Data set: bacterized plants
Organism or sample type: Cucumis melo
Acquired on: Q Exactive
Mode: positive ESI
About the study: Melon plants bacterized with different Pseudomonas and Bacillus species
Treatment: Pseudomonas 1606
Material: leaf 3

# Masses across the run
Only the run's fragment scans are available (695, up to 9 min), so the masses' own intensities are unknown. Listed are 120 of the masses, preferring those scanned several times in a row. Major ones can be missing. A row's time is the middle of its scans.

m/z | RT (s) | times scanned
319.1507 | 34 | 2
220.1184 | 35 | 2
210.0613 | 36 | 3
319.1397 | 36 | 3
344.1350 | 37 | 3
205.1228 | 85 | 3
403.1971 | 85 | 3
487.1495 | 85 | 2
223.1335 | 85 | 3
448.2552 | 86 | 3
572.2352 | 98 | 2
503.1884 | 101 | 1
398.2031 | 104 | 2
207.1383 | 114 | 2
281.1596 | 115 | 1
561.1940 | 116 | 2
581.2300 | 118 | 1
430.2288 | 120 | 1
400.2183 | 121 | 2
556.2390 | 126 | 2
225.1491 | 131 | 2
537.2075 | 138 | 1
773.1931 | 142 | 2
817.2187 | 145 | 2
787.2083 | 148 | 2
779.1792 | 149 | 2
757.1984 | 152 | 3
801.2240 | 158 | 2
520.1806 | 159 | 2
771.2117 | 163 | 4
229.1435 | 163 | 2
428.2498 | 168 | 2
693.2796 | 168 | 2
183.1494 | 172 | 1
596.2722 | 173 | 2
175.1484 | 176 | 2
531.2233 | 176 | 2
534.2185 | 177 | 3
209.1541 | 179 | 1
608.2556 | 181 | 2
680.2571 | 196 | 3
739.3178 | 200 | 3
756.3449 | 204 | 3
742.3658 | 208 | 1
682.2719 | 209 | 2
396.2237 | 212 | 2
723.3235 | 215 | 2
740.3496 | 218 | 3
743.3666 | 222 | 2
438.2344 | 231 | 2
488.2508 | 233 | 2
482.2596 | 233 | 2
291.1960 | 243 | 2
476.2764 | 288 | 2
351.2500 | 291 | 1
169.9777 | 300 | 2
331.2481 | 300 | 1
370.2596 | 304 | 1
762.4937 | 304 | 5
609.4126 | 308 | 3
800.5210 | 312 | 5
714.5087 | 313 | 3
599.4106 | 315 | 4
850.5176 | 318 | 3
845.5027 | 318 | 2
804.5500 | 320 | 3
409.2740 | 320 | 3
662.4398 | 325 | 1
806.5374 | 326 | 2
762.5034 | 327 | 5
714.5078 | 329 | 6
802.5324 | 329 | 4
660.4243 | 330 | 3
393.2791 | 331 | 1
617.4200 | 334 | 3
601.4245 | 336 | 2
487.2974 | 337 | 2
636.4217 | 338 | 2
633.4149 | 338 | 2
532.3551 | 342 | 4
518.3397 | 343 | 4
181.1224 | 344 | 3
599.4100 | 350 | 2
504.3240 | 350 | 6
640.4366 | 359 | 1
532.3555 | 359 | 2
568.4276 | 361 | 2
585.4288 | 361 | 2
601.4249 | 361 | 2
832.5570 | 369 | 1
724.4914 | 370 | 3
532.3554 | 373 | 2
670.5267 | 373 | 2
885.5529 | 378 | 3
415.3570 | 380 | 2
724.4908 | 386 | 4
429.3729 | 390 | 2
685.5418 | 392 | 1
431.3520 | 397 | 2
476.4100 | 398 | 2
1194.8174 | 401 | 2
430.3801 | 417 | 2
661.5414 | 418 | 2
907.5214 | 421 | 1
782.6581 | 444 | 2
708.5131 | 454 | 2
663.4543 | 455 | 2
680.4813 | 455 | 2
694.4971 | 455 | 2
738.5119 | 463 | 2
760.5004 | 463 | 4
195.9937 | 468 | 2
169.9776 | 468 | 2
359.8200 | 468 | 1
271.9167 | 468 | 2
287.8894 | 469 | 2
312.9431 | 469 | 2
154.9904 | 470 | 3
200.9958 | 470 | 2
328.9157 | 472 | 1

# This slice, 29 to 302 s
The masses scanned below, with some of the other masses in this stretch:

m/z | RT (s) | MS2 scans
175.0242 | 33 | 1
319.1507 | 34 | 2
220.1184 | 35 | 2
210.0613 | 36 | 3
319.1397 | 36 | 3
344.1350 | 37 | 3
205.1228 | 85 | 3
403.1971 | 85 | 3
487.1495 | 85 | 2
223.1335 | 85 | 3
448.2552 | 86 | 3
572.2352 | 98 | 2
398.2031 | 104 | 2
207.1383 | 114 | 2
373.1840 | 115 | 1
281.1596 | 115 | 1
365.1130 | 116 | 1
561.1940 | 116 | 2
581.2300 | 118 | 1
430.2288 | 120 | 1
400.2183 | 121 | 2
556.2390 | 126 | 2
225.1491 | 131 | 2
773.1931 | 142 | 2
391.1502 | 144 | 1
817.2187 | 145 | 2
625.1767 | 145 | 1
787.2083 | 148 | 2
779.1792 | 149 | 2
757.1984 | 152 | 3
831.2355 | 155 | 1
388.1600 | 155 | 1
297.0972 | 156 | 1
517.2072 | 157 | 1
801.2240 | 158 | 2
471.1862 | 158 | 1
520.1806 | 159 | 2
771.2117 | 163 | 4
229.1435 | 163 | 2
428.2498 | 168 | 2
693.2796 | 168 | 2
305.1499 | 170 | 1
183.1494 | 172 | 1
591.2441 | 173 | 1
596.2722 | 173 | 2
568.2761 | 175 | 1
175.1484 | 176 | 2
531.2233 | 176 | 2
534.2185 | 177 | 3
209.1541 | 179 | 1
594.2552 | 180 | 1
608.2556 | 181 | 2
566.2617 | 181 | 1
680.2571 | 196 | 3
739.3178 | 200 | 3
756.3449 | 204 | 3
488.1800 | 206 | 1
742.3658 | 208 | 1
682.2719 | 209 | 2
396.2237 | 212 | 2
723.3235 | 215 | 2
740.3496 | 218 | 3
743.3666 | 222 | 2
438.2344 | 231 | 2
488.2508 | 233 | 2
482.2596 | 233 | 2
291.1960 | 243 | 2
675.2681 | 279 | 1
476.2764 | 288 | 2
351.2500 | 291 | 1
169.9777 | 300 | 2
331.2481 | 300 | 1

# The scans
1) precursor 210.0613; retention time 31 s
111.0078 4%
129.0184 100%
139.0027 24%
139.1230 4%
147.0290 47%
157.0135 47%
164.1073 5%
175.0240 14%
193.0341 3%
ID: C6H8O7, seen as [M+NH4]+. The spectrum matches Citric acid, O=C(O)CC(O)(CC(=O)O)C(=O)O (MSI level 2).
Peak formulas, by exact mass: m/z 111.0078 C5H3O3+; m/z 129.0184 C5H5O4+; m/z 147.0290 C5H7O5+ (CH5NO2 lost); m/z 157.0135 C6H5O5+ (2 H2O + NH3 lost); m/z 175.0240 C6H7O6+ (H2O + NH3 lost); m/z 193.0341 C6H9O7+ (NH3 lost)

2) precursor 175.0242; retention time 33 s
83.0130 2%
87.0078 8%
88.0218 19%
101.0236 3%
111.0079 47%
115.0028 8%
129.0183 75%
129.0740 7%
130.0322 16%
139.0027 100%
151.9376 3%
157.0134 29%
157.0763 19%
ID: Comes out with scan 1, and the two masses fit one molecule, C6H8O7, as [M+NH4]+ there and [M+H-H2O]+ here. That would make the ion C6H7O6+.
Peak formulas, by exact mass: m/z 87.0078 C3H3O3+ (C3H4O3 lost); m/z 111.0079 C5H3O3+ (CH2O2 + H2O lost); m/z 115.0028 C4H3O4+ (C2H4O2 lost); m/z 129.0183 C5H5O4+ (CH2O2 lost); m/z 157.0134 C6H5O5+ (H2O lost)

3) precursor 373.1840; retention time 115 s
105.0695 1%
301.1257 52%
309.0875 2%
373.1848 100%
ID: Ion formula C16H30NaO8+; adduct and structure open. (p = 0.95).
Peak formulas, by exact mass: m/z 301.1257 C12H22NaO7+ (C4H8O lost); m/z 373.1848 C16H30NaO8+ (precursor)

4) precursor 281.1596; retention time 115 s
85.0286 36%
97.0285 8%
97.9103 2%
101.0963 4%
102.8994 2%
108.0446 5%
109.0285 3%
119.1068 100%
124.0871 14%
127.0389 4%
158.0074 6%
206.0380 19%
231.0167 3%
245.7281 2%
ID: Likely formula C12H24O7 ([M+H]+, ion C12H25O7+). (p = 0.98).
Peak formulas, by exact mass: m/z 85.0286 C4H5O2+; m/z 97.0285 C5H5O2+; m/z 119.1068 C6H15O2+; m/z 127.0389 C6H7O3+

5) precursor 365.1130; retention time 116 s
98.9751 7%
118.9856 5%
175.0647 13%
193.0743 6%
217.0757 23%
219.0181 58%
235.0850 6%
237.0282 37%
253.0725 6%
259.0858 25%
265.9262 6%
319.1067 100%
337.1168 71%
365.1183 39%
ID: Mass differences fit CO to 337.1168, CH2O2 to 319.1067. Tentative formulas, best first: C12H21N4O7S+ 0.34.

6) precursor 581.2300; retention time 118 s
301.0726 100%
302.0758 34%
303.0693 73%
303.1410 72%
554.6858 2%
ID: Tentative formulas, best first: C22H37N4O14+ 0.12.

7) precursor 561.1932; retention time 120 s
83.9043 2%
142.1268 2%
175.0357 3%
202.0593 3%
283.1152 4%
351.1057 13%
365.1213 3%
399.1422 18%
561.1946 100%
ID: Likely formula C26H34O12 ([M+Na]+, ion C26H34NaO12+). (p = 0.95). Likely class: Lignan glycosides.
Peak formulas, by exact mass: m/z 202.0593 C10H11NaO3+•; m/z 283.1152 C12H20NaO6+; m/z 351.1057 C15H20NaO8+; m/z 365.1213 C16H22NaO8+; m/z 399.1422 C20H24NaO7+; m/z 561.1946 C26H34NaO12+ (precursor)
Possible structures for C26H34O12 [M+Na]+ (probability): Citrusin A, COc1cc(C=CCO)ccc1OC(CO)C(O)c1ccc(OC2OC(CO)C(O)C(O)C2O)c(OC)c1 (0.45); COc1cc(C(O)C(COC2OC(CO)C(O)C(O)C2O)Oc2ccc(C=CCO)cc2OC)ccc1O (0.04); COc1ccc(C=CCO)cc1OC(CO)C(O)c1ccc(OC2OC(CO)C(O)C(O)C2O)c(OC)c1 (0.03); something else (0.48)

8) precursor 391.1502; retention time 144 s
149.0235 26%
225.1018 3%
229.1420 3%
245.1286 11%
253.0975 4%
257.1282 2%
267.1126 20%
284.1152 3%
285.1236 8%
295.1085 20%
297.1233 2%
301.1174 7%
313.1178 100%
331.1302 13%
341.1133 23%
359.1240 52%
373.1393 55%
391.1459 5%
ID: Likely formula C19H22N2O7 ([M+H]+, ion C19H23N2O7+). (p = 0.86).
Peak formulas, by exact mass: m/z 149.0235 C8H5O3+; m/z 245.1286 C14H17N2O2+; m/z 267.1126 C16H15N2O2+; m/z 285.1236 C16H17N2O3+; m/z 295.1085 C17H15N2O3+; m/z 301.1174 C16H17N2O4+ (C3H6O3 lost); m/z 313.1178 C17H17N2O4+ (C2H6O3 lost); m/z 331.1302 C17H19N2O5+ (C2H4O2 lost); m/z 341.1133 C18H17N2O5+; m/z 359.1240 C18H19N2O6+ (CH4O lost); m/z 373.1393 C19H21N2O6+ (H2O lost); m/z 391.1459 C19H23N2O7+ (precursor)
Possible structures for C19H22N2O7 [M+H]+ (probability): Cc1c(C=O)[nH]c(Cc2[nH]c(C(=O)O)c(C)c2CCC(=O)O)c1CCC(=O)O (0.16); something else (0.84)

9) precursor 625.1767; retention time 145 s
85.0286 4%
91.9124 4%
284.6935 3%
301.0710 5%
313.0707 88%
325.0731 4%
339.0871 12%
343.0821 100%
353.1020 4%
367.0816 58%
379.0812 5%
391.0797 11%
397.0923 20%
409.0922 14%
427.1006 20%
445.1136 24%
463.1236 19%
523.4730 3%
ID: Ion formula C28H33O16+; adduct and structure open. (p = 1.00). Likely class: Flavonoids.
Peak formulas, by exact mass: m/z 301.0710 C16H13O6+; m/z 313.0707 C17H13O6+; m/z 339.0871 C19H15O6+; m/z 343.0821 C18H15O7+; m/z 367.0816 C20H15O7+; m/z 397.0923 C21H17O8+; m/z 445.1136 C22H21O10+; m/z 463.1236 C22H23O11+

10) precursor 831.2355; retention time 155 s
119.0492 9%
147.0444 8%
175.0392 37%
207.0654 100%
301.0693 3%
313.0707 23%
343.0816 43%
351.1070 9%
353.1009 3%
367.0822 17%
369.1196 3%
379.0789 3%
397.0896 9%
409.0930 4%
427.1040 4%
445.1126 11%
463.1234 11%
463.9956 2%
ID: Likely formula C39H42O20 ([M+H]+, ion C39H43O20+). (p = 1.00).
Peak formulas, by exact mass: m/z 119.0492 C8H7O+; m/z 147.0444 C9H7O2+; m/z 175.0392 C10H7O3+; m/z 207.0654 C11H11O4+; m/z 313.0707 C17H13O6+; m/z 343.0816 C18H15O7+; m/z 351.1070 C17H19O8+; m/z 367.0822 C20H15O7+; m/z 445.1126 C22H21O10+; m/z 463.1234 C22H23O11+
Possible structures for C39H42O20 [M+H]+ (probability): 7-O-(6-sinapoylglucosyl)isoscoparin, COc1cc(-c2cc(=O)c3c(O)c(C4OC(CO)C(O)C(O)C4O)c(OC4OC(COC(=O)C=Cc5cc(OC)c(O)c(OC)c5)C(O)C(O)C4O)cc3o2)ccc1O (0.22); COc1cc(-c2cc(=O)c3c(O)c(C4OC(CO)C(O)C(O)C4OC4OC(COC(=O)C=Cc5cc(OC)c(O)c(OC)c5)C(O)C(O)C4O)c(O)cc3o2)ccc1O (in silico) (0.12); something else (0.66)

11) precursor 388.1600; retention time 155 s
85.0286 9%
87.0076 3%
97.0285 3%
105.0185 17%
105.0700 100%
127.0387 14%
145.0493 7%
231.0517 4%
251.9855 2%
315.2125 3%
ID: Likely formula C17H22O9 ([M+NH4]+, ion C17H26NO9+). (p = 0.99).
Peak formulas, by exact mass: m/z 85.0286 C4H5O2+; m/z 105.0185 C3H5O4+; m/z 105.0700 C8H9+; m/z 127.0387 C6H7O3+; m/z 145.0493 C6H9O4+
Possible structures for C17H22O9 [M+NH4]+ (probability): CC(OC1OC(COC(=O)CC(=O)O)C(O)C(O)C1O)c1ccccc1 (in silico) (0.19); O=C(O)CC(=O)OCC1OC(OCCc2ccccc2)C(O)C(O)C1O (in silico) (0.03); something else (0.78)

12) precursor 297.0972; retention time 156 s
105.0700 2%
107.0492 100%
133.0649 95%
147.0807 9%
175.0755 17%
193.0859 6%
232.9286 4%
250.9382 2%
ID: Ion formula C14H17O7+; adduct and structure open. (p = 0.95).
Peak formulas, by exact mass: m/z 107.0492 C7H7O+; m/z 133.0649 C9H9O+; m/z 147.0807 C10H11O+; m/z 175.0755 C11H11O2+; m/z 193.0859 C11H13O3+

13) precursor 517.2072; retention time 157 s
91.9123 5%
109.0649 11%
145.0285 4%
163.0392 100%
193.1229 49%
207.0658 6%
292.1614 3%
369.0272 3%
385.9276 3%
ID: Ion formula C27H33O10+; adduct and structure open. (p = 0.99).
Peak formulas, by exact mass: m/z 109.0649 C7H9O+; m/z 163.0392 C9H7O3+; m/z 193.1229 C12H17O2+; m/z 207.0658 C11H11O4+

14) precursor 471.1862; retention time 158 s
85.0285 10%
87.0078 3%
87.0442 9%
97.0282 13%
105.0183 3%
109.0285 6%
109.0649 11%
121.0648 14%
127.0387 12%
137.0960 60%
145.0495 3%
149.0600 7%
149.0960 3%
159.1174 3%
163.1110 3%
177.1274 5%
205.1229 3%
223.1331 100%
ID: Best ion formula, uncertain: C22H31O11+. (p = 0.78).
Peak formulas, by exact mass: m/z 85.0285 C4H5O2+; m/z 87.0442 C4H7O2+; m/z 97.0282 C5H5O2+; m/z 109.0285 C6H5O2+; m/z 109.0649 C7H9O+; m/z 121.0648 C8H9O+; m/z 127.0387 C6H7O3+; m/z 137.0960 C9H13O+; m/z 149.0600 C9H9O2+; m/z 177.1274 C12H17O+; m/z 223.1331 C13H19O3+

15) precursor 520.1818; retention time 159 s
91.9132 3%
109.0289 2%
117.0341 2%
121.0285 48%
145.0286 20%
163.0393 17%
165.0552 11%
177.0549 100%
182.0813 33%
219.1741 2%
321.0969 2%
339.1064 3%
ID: Ion formula C25H30NO11+; adduct and structure open. (p = 0.99). Likely class: Cinnamic acids and derivatives.
Peak formulas, by exact mass: m/z 121.0285 C7H5O2+; m/z 145.0286 C9H5O2+; m/z 163.0393 C9H7O3+; m/z 165.0552 C9H9O3+; m/z 177.0549 C10H9O3+; m/z 182.0813 C9H12NO3+

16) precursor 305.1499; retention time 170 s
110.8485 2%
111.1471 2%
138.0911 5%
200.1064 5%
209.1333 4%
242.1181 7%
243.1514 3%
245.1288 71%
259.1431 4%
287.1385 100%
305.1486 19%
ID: Likely formula C16H20N2O4 ([M+H]+, ion C16H21N2O4+). (p = 0.97). Likely class: Pyrrolines.
Peak formulas, by exact mass: m/z 138.0911 C8H12NO+; m/z 200.1064 C13H14NO+; m/z 242.1181 C15H16NO2+ (CH5NO2 lost); m/z 245.1288 C14H17N2O2+ (C2H4O2 lost); m/z 287.1385 C16H19N2O3+ (H2O lost); m/z 305.1486 C16H21N2O4+ (precursor)
Possible structures for C16H20N2O4 [M+H]+ (probability): CCC1=C(C=C2NC(=O)C(CCC(=O)O)=C2C)NC(=O)C1C (0.15); CCC1C(=O)NC(C=C2NC(=O)C(CCC(=O)O)=C2C)=C1C (0.14); something else (0.71)

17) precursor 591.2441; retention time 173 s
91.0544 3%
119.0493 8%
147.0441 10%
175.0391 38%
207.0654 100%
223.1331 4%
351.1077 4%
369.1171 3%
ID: Ion formula C30H39O12+; adduct and structure open. (p = 1.00).
Peak formulas, by exact mass: m/z 119.0493 C8H7O+; m/z 147.0441 C9H7O2+; m/z 175.0391 C10H7O3+; m/z 207.0654 C11H11O4+; m/z 351.1077 C17H19O8+

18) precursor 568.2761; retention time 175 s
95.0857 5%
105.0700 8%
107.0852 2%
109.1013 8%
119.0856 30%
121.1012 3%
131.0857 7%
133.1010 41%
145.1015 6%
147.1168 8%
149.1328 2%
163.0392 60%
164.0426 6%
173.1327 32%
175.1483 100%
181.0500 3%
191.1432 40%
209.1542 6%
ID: Likely formula C28H38O11 ([M+NH4]+, ion C28H42NO11+). (p = 0.98).
Peak formulas, by exact mass: m/z 95.0857 C7H11+; m/z 105.0700 C8H9+; m/z 109.1013 C8H13+; m/z 119.0856 C9H11+; m/z 131.0857 C10H11+; m/z 133.1010 C10H13+; m/z 145.1015 C11H13+; m/z 147.1168 C11H15+; m/z 163.0392 C9H7O3+; m/z 173.1327 C13H17+; m/z 175.1483 C13H19+; m/z 191.1432 C13H19O+; m/z 209.1542 C13H21O2+
Possible structures for C28H38O11 [M+NH4]+ (probability): CC(C=CC1(O)C(C)CC(=O)CC1(C)C)OC1OC(COC(=O)C=Cc2ccc(O)c(O)c2)C(O)C(O)C1O (0.17); something else (0.83)

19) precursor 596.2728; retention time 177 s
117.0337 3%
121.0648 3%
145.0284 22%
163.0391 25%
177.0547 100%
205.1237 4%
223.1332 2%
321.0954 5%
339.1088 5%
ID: Likely formula C29H38O12 ([M+NH4]+, ion C29H42NO12+). (p = 0.99).
Peak formulas, by exact mass: m/z 145.0284 C9H5O2+; m/z 163.0391 C9H7O3+; m/z 177.0547 C10H9O3+; m/z 339.1088 C16H19O8+

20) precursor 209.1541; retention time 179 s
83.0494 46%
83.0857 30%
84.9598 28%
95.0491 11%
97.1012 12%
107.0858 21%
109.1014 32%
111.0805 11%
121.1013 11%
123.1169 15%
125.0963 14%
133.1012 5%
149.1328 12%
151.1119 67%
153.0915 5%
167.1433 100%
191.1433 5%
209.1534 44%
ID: Ion formula C13H21O2+; adduct and structure open. (p = 1.00).
Peak formulas, by exact mass: m/z 83.0494 C5H7O+; m/z 83.0857 C6H11+; m/z 95.0491 C6H7O+; m/z 97.1012 C7H13+; m/z 107.0858 C8H11+; m/z 109.1014 C8H13+; m/z 111.0805 C7H11O+ (C6H10O lost); m/z 121.1013 C9H13+ (C4H8O2 lost); m/z 123.1169 C9H15+ (C4H6O2 lost); m/z 125.0963 C8H13O+ (C5H8O lost); m/z 133.1012 C10H13+ (C3H8O2 lost); m/z 149.1328 C11H17+ (C2H4O2 lost); m/z 151.1119 C10H15O+ (C3H6O lost); m/z 153.0915 C9H13O2+ (C4H8 lost); m/z 167.1433 C11H19O+ (C2H2O lost); m/z 191.1433 C13H19O+ (H2O lost); m/z 209.1534 C13H21O2+ (precursor)

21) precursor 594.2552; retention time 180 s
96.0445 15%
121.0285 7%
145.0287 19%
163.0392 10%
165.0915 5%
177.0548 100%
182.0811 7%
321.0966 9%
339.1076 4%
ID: Tentative formulas, best first: C29H40NO12+ 0.79. If right, neutral C29H36O12, [M+NH4]+. Under C29H40NO12+: assigned product ions: 321.0966 C16H17O7+, 182.0811 C9H12NO3+, 177.0548 C10H9O3+, 165.0915 C10H13O2+, 163.0392 C9H7O3+, 145.0287 C9H5O2+, 121.0285 C7H5O2+.

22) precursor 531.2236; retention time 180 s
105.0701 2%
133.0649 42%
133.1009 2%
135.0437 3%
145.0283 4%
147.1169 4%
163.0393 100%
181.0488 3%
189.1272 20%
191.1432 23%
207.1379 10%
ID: Ion formula C28H35O10+; adduct and structure open. (p = 0.95).
Peak formulas, by exact mass: m/z 133.0649 C9H9O+; m/z 163.0393 C9H7O3+; m/z 189.1272 C13H17O+; m/z 191.1432 C13H19O+; m/z 207.1379 C13H19O2+

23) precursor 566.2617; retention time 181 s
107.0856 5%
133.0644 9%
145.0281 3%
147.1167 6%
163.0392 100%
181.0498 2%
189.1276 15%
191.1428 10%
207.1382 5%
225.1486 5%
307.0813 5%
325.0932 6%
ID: [M+NH4]+ of C28H36O11; a weak lead is CC(=O)C=CC1=C(C)C(O)C(OC2OC(COC(=O)C=Cc3ccc(O)c(O)c3)C(O)C(O)C2O)CC1(C)C or something close to it. (p = 0.51).
Peak formulas, by exact mass: m/z 107.0856 C8H11+; m/z 133.0644 C9H9O+; m/z 147.1167 C11H15+; m/z 163.0392 C9H7O3+; m/z 189.1276 C13H17O+; m/z 191.1428 C13H19O+; m/z 207.1382 C13H19O2+; m/z 225.1486 C13H21O3+; m/z 307.0813 C15H15O7+; m/z 325.0932 C15H17O8+
Possible structures for C28H36O11 [M+NH4]+ (probability): CC(=O)C=CC1=C(C)C(O)C(OC2OC(COC(=O)C=Cc3ccc(O)c(O)c3)C(O)C(O)C2O)CC1(C)C (0.27); CC1=CC(=O)CC(C)(C)C1(O)C=CC(C)OC1OC(COC(=O)C=Cc2ccc(O)c(O)c2)C(O)C(O)C1O (0.25); something else (0.48)

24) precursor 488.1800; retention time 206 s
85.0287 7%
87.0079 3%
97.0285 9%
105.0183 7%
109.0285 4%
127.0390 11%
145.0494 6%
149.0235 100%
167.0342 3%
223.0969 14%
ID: Small ions: 127.0390 C6H7O3+, 105.0183 C3H5O4+, 97.0285 C5H5O2+, 85.0287 C4H5O2+. Tentative formulas, best first: C25H27N3NaO6+ 0.10.

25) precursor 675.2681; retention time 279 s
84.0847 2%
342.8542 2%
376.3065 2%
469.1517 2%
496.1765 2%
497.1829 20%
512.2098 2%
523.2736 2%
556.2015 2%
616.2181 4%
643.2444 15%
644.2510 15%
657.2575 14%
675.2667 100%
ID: Level 4: C38H40N2O8 | [M+Na]+.
Peak formulas, by exact mass: m/z 469.1517 C29H22N2NaO3+; m/z 496.1765 C30H26NO6+; m/z 497.1829 C31H26N2NaO3+; m/z 616.2181 C35H33N2NaO7+•; m/z 643.2444 C37H36N2NaO7+ (CH4O lost); m/z 644.2510 C37H37N2NaO7+•; m/z 657.2575 C38H38N2NaO7+ (H2O lost); m/z 675.2667 C38H40N2NaO8+ (precursor)

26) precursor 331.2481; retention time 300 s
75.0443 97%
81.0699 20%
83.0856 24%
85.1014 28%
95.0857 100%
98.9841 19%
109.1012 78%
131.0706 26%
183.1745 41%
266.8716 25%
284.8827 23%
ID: Ion formula C18H35O5+; adduct and structure open. (p = 0.98).
Peak formulas, by exact mass: m/z 75.0443 C3H7O2+; m/z 81.0699 C6H9+; m/z 83.0856 C6H11+; m/z 85.1014 C6H13+; m/z 95.0857 C7H11+; m/z 109.1012 C8H13+; m/z 131.0706 C6H11O3+; m/z 183.1745 C12H23O+
Possible structures for C18H36O6 [M+H-H2O]+ (probability): [3-(2,3-dihydroxypropoxy)-2-hydroxypropyl] dodecanoate, CCCCCCCCCCCC(=O)OCC(O)COCC(O)CO (0.15); something else (0.85)

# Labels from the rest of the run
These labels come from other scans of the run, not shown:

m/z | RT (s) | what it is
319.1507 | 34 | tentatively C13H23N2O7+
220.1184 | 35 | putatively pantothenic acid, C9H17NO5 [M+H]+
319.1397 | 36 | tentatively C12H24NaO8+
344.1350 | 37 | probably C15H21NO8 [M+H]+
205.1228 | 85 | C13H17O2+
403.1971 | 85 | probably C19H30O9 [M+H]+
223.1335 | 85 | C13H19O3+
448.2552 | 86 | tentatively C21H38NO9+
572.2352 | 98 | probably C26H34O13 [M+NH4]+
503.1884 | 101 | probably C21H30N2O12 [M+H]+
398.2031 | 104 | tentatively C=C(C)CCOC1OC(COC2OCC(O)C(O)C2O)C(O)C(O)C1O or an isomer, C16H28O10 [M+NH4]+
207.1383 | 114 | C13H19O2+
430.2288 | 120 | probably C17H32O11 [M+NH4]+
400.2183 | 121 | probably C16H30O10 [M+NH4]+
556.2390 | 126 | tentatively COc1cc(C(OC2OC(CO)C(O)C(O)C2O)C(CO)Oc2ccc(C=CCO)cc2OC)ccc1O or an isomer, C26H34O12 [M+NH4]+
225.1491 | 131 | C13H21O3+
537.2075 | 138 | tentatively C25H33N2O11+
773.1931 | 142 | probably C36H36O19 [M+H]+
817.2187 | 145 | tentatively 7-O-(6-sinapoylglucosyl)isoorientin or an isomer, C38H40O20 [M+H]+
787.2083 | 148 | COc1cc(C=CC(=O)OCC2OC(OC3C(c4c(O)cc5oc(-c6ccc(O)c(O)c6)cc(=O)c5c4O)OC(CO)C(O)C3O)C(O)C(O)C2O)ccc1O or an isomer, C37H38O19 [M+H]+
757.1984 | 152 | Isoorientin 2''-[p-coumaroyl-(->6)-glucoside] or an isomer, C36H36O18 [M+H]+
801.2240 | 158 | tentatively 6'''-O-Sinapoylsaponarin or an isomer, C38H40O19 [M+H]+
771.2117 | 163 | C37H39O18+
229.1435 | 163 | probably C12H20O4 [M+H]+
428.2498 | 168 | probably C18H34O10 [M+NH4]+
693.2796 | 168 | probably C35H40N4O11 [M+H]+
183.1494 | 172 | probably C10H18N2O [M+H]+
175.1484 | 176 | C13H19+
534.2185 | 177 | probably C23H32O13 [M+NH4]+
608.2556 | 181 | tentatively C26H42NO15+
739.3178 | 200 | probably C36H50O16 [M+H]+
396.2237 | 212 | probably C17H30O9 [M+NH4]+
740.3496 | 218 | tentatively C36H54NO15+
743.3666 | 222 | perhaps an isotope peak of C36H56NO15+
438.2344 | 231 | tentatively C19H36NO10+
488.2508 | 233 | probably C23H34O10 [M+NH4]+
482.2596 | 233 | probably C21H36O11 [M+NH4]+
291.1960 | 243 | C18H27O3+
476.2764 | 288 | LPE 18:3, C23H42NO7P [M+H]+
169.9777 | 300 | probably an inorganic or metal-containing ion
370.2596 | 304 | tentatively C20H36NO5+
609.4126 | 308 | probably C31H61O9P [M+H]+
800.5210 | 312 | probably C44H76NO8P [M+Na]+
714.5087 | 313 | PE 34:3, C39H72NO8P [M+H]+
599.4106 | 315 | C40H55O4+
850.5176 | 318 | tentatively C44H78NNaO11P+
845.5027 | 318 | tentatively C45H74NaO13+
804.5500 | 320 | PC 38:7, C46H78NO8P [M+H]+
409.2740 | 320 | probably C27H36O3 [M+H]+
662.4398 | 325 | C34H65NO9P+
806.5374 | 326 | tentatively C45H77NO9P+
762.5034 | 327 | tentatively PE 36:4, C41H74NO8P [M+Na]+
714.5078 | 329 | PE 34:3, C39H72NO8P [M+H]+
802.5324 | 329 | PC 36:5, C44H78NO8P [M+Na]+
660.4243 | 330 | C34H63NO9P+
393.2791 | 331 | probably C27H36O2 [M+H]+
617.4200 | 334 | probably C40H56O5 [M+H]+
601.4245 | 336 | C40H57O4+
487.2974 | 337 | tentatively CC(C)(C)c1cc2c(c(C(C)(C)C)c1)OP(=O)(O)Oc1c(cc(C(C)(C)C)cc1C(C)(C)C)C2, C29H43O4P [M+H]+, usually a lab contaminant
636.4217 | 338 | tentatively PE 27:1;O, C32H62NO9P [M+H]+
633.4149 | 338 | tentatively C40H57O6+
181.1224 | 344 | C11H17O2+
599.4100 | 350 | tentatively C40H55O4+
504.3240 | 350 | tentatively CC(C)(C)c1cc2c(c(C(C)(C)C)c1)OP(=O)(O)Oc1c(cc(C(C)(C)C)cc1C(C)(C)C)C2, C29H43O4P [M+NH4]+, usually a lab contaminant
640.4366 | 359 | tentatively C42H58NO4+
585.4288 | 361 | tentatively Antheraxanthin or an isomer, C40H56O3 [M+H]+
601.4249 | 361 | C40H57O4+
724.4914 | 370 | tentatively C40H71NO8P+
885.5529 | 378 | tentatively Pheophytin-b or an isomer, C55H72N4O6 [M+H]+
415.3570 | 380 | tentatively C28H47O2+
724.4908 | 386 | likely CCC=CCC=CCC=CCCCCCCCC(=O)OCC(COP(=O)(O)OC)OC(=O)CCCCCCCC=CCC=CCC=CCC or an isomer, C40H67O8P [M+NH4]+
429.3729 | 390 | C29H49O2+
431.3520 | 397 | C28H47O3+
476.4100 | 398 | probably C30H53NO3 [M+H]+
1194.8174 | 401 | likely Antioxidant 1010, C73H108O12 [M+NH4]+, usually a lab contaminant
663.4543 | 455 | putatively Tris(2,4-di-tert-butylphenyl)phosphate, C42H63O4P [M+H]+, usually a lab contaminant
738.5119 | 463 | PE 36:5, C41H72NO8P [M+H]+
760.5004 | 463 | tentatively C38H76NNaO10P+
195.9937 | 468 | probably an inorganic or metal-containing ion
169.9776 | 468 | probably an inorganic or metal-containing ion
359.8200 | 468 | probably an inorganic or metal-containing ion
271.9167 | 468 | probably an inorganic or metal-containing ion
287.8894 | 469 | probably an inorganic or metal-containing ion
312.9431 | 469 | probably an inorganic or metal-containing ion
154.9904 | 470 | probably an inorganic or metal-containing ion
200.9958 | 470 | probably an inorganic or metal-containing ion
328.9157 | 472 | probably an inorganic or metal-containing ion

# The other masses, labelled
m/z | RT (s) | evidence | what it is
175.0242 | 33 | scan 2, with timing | probably [M+H-H2O]+ of the molecule that gives 210.0613 (putatively Citric acid)
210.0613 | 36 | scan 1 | putatively Citric acid, C6H8O7 [M+NH4]+
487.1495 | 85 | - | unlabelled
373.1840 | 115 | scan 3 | C16H30NaO8+
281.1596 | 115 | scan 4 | probably C12H24O7 [M+H]+
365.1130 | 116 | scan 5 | unlabelled
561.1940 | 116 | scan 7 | probably C26H34O12 [M+Na]+
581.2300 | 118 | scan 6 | unlabelled
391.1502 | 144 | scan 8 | probably C19H22N2O7 [M+H]+
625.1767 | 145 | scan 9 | C28H33O16+
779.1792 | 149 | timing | probably [M+Na]+ of the molecule that gives 757.1984 (C36H36O18)
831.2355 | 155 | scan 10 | probably C39H42O20 [M+H]+
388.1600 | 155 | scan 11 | probably C17H22O9 [M+NH4]+
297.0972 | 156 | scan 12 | C14H17O7+
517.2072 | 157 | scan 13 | C27H33O10+
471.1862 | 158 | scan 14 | tentatively C22H31O11+
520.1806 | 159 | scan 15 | C25H30NO11+
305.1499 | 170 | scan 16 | probably C16H20N2O4 [M+H]+
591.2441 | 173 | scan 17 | C30H39O12+
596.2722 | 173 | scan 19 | probably C29H38O12 [M+NH4]+
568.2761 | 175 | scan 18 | probably C28H38O11 [M+NH4]+
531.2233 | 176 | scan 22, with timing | probably [M+H-H2O]+ of the molecule that gives 566.2617 (C28H36O11)
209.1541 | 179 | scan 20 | C13H21O2+
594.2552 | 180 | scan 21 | unlabelled
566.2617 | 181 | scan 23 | tentatively CC(=O)C=CC1=C(C)C(O)C(OC2OC(COC(=O)C=Cc3ccc(O)c(O)c3)C(O)C(O)C2O)CC1(C)C or an isomer, C28H36O11 [M+NH4]+
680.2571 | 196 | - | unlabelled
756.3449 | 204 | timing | probably [M+NH4]+ of the molecule that gives 739.3178 (C36H50O16)
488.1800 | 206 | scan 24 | unlabelled
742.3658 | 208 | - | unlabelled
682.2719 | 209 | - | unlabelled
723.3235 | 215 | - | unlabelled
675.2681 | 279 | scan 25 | probably C38H40N2O8 [M+Na]+
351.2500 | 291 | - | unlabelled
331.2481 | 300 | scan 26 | C18H35O5+
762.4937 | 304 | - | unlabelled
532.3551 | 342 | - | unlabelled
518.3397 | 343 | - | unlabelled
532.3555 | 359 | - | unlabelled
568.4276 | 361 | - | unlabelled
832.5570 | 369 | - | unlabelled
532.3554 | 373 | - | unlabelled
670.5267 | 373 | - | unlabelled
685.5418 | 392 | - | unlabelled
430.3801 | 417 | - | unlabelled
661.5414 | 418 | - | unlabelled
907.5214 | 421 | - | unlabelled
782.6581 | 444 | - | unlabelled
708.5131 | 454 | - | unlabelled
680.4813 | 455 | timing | probably [M+NH4]+ of the molecule that gives 663.4543 (putatively Tris(2,4-di-tert-butylphenyl)phosphate), usually a lab contaminant
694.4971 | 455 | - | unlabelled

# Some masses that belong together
- At 36 s, 2 masses probably come from one molecule, putatively Citric acid (C6H8O7): 210.0613 [M+NH4]+ and 175.0242 [M+H-H2O]+.
- At 152 s, 2 masses probably come from one molecule, Isoorientin 2''-[p-coumaroyl-(->6)-glucoside] or an isomer (C36H36O18): 757.1984 [M+H]+ and 779.1792 [M+Na]+.
- At 181 s, 2 masses probably come from one molecule, tentatively CC(=O)C=CC1=C(C)C(O)C(OC2OC(COC(=O)C=Cc3ccc(O)c(O)c3)C(O)C(O)C2O)CC1(C)C or an isomer (C28H36O11): 566.2617 [M+NH4]+ and 531.2233 [M+H-H2O]+.
- At 200 s, 2 masses probably come from one molecule, C36H50O16: 739.3178 [M+H]+ and 756.3449 [M+NH4]+.
- At 455 s, 2 masses probably come from one molecule, putatively Tris(2,4-di-tert-butylphenyl)phosphate (C42H63O4P), usually a lab contaminant: 663.4543 [M+H]+ and 680.4813 [M+NH4]+.